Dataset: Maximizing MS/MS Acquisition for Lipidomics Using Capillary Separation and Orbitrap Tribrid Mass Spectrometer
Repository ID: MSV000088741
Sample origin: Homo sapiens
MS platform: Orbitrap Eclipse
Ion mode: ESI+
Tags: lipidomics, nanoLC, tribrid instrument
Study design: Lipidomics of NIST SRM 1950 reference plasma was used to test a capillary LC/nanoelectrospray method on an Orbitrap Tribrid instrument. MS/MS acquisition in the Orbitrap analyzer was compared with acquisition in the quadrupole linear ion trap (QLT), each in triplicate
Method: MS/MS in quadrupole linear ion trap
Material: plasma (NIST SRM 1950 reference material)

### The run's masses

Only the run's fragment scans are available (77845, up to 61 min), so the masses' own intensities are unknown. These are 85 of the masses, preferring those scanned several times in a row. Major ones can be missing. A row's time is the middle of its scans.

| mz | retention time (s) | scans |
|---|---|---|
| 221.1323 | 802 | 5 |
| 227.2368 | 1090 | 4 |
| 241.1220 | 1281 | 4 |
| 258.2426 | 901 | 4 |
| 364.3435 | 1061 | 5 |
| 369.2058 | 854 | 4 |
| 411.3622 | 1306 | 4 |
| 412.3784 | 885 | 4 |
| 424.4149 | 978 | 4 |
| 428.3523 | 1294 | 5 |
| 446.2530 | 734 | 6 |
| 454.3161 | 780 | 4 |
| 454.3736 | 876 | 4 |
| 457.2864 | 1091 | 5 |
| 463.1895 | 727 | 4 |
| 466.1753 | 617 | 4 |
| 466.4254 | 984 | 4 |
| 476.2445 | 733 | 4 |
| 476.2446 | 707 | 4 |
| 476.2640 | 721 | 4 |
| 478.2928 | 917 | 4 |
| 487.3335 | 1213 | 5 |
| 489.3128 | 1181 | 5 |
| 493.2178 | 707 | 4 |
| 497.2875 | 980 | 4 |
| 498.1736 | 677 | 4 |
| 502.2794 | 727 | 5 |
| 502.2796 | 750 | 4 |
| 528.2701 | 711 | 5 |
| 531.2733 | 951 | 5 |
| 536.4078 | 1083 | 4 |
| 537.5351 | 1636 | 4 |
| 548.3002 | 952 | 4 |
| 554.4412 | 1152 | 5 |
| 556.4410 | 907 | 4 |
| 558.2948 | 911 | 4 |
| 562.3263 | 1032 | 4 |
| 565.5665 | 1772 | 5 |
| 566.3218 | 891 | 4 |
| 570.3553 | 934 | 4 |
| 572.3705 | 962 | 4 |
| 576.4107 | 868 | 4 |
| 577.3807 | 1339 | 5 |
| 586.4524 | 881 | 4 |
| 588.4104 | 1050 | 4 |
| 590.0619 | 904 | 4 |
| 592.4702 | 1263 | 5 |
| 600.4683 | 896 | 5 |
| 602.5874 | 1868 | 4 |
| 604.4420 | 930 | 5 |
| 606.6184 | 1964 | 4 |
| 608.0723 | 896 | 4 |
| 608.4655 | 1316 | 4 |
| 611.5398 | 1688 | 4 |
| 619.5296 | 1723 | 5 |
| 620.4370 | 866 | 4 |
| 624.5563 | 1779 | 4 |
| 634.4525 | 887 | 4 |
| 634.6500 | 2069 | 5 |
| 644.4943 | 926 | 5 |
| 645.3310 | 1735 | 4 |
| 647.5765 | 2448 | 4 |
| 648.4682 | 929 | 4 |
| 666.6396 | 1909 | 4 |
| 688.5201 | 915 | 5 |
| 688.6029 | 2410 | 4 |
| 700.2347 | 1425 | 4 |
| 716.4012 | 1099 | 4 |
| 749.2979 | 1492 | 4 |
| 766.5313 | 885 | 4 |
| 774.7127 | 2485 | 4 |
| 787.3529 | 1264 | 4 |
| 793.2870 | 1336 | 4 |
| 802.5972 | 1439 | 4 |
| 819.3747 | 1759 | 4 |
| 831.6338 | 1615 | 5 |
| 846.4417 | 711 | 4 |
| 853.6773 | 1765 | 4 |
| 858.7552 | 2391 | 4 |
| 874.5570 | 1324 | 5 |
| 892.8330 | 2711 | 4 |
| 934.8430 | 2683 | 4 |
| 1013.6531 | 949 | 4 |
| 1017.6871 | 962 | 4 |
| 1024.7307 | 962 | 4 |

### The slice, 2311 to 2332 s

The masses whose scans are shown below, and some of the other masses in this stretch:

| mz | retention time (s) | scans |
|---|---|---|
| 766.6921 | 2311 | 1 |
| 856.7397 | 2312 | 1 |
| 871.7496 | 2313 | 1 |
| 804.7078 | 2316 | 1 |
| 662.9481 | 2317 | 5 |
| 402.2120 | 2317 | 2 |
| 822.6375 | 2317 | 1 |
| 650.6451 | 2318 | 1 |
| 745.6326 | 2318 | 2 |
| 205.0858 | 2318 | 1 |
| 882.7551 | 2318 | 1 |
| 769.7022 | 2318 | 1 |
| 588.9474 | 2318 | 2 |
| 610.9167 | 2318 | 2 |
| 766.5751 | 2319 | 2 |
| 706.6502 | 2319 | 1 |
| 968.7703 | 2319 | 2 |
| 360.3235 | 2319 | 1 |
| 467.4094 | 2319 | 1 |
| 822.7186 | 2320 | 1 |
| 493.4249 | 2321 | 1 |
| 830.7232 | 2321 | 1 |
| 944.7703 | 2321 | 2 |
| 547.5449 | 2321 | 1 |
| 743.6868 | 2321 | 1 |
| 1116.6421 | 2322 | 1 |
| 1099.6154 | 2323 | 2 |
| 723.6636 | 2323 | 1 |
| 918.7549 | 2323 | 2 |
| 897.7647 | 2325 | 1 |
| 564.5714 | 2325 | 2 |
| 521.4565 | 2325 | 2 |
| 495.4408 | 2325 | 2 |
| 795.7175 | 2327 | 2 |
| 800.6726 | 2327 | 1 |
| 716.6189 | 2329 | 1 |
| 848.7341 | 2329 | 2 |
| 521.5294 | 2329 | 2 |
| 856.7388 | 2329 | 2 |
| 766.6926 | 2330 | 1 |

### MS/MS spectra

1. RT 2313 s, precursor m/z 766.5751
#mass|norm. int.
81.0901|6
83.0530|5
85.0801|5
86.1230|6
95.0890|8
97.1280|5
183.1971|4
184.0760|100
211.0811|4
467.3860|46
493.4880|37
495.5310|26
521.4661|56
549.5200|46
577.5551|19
Tentative composition C44H81NO7P+. (p = 0.84). Likely class: Glycerophospholipids.
Annotated peaks:
  577.5551: C38H73O3+
  521.4661: C30H66O4P+
  184.0760: C12H10NO+

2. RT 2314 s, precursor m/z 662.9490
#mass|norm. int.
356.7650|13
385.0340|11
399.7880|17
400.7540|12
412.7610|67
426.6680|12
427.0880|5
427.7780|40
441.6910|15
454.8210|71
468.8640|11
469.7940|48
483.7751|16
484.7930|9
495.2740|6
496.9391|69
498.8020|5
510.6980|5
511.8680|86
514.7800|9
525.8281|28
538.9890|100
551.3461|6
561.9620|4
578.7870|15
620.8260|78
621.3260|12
Likely inorganic or metal-containing ion. (p = 0.65)

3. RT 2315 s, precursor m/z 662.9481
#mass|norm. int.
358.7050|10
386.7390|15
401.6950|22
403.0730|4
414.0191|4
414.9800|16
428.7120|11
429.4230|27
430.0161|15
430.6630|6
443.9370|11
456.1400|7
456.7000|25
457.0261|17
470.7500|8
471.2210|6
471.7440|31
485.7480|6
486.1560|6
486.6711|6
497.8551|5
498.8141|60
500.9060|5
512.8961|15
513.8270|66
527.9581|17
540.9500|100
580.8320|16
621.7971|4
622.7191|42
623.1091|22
Likely inorganic or metal-containing ion. (p = 0.65)

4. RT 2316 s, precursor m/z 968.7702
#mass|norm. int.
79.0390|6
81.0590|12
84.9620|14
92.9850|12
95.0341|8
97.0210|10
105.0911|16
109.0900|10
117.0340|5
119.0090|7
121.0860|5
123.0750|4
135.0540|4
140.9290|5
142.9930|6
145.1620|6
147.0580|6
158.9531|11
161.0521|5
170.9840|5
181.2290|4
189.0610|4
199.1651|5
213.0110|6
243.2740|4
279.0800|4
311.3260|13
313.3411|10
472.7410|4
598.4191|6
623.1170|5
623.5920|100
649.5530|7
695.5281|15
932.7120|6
Tentative composition C63H102NO6+.

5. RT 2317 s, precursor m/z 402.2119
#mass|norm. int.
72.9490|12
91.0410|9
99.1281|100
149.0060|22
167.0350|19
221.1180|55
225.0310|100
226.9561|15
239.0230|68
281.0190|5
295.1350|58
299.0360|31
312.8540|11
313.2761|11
Likely siloxane background ion. This scan alone may not settle the call. (p = 0.93)

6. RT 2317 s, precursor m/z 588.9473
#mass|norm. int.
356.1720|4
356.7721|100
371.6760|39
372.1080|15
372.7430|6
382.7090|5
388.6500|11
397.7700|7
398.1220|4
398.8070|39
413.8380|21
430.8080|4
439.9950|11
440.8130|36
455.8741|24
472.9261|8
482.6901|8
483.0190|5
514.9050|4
Likely inorganic or metal-containing ion. (p = 0.65)

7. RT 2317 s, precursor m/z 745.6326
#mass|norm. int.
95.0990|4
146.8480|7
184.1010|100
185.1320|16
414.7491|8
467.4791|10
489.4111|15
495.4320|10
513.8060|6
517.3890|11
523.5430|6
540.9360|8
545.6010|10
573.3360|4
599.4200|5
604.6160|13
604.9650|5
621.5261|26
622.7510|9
Tentative composition C45H86NaO6+. Another ion of the same compound would help confirm this.

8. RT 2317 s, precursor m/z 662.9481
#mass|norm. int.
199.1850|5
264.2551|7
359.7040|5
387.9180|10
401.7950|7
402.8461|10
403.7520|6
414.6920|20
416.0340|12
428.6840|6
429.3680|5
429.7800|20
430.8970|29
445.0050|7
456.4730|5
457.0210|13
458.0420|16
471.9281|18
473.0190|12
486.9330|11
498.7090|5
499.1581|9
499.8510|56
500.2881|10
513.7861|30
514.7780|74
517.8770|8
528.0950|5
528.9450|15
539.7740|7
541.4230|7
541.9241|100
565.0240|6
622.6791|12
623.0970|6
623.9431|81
Likely inorganic or metal-containing ion. (p = 0.65)

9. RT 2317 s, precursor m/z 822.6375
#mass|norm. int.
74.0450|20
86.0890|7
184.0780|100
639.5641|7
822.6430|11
Ion formula C48H89NO7P+; adduct and structure open. Much of the strong signal is not assigned to this ion.

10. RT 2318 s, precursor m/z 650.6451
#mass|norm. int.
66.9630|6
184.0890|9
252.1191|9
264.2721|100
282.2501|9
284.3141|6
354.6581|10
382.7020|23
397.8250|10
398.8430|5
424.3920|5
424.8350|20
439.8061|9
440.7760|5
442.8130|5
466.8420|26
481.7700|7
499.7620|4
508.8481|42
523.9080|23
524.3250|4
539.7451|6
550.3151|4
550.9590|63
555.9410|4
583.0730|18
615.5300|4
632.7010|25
Tentative composition C42H84NO3+. Much of the strong signal is not assigned to this ion.

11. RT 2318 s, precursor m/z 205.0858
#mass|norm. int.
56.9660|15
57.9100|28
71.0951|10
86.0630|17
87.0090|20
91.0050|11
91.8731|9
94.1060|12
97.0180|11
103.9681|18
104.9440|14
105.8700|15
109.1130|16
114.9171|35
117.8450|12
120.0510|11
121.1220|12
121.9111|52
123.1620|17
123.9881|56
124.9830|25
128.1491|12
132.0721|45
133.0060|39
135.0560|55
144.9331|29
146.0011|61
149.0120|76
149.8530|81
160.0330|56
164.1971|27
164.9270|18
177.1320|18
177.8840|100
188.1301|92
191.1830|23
Formula: undetermined. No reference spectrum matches.

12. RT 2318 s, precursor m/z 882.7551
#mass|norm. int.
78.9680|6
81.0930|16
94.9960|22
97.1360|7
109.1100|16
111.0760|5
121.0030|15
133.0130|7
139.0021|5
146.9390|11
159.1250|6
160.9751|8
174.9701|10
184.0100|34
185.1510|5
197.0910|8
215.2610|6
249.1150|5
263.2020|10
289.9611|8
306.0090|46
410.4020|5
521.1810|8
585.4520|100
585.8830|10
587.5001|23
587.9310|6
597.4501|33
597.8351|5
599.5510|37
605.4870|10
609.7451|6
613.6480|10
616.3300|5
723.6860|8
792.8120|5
Tentative composition C56H100NO6+.

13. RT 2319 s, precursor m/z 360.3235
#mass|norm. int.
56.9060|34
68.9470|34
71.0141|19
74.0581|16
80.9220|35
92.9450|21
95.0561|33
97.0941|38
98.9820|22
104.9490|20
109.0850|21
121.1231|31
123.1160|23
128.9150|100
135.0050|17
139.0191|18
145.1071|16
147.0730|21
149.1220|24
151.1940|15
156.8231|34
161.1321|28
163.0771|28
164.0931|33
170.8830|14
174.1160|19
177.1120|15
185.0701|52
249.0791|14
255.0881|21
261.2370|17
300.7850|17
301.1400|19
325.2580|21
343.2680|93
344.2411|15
Formula: undetermined. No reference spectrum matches.

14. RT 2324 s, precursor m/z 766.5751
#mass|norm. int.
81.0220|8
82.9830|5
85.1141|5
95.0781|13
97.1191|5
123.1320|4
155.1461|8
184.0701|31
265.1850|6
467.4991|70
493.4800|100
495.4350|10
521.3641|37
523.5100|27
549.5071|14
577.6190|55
Tentative composition C44H81NO7P+.

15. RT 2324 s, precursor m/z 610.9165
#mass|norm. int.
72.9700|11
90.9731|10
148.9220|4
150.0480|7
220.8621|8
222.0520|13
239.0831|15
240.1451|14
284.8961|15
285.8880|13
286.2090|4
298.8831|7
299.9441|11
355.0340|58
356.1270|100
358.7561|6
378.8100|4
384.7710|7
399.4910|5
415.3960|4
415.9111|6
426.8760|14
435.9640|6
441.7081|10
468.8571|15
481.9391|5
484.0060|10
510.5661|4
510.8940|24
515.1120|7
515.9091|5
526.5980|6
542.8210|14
Likely inorganic or metal-containing ion. (p = 0.65)

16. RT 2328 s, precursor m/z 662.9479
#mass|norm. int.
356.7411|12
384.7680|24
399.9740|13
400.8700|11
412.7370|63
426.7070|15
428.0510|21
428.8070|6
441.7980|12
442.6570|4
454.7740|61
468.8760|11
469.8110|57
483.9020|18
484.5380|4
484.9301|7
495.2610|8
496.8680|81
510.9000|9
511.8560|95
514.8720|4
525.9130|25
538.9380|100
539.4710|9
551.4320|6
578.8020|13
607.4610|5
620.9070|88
Likely inorganic or metal-containing ion. (p = 0.65)

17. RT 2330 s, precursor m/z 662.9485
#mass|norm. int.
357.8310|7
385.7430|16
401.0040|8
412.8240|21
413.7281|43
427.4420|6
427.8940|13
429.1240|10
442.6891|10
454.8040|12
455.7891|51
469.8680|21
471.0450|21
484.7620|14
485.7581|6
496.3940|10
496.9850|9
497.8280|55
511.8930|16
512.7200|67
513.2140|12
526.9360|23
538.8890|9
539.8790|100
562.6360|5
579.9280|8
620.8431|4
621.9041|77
Likely inorganic or metal-containing ion. (p = 0.65)

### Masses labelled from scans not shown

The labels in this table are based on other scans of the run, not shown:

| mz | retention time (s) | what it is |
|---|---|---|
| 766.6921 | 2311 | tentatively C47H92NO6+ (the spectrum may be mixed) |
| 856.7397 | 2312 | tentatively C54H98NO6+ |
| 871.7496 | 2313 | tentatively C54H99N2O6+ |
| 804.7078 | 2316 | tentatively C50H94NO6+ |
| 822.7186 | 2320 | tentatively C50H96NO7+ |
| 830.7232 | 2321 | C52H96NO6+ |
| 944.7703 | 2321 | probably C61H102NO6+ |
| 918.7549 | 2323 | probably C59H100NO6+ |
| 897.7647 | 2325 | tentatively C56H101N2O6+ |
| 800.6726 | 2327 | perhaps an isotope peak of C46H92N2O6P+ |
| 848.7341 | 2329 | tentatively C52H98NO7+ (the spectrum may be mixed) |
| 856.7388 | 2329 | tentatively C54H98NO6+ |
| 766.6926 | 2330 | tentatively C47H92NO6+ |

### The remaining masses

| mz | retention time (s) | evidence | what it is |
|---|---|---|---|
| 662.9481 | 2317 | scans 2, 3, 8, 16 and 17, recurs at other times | probably an inorganic or metal-containing ion (perhaps background, or a peak's tail) |
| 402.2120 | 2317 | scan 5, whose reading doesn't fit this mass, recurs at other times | no label (perhaps background, or a peak's tail) |
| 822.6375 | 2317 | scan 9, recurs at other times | probably C48H89NO7P+ (the spectrum may be mixed) (perhaps background, or a peak's tail) |
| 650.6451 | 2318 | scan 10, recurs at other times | tentatively C42H84NO3+ (the spectrum may be mixed) (perhaps background, or a peak's tail) |
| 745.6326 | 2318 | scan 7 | tentatively C45H86NaO6+ |
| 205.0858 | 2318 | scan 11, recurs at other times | no label (perhaps background, or a peak's tail) |
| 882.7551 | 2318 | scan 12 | tentatively C56H100NO6+ |
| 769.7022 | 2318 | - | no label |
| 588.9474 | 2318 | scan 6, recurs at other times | probably an inorganic or metal-containing ion (perhaps background, or a peak's tail) |
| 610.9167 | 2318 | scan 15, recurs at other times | probably an inorganic or metal-containing ion (perhaps background, or a peak's tail) |
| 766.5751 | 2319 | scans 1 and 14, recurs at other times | tentatively C44H81NO7P+ (perhaps background, or a peak's tail) |
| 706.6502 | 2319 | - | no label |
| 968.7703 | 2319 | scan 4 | tentatively C63H102NO6+ |
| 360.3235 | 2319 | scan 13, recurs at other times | no label (perhaps background, or a peak's tail) |
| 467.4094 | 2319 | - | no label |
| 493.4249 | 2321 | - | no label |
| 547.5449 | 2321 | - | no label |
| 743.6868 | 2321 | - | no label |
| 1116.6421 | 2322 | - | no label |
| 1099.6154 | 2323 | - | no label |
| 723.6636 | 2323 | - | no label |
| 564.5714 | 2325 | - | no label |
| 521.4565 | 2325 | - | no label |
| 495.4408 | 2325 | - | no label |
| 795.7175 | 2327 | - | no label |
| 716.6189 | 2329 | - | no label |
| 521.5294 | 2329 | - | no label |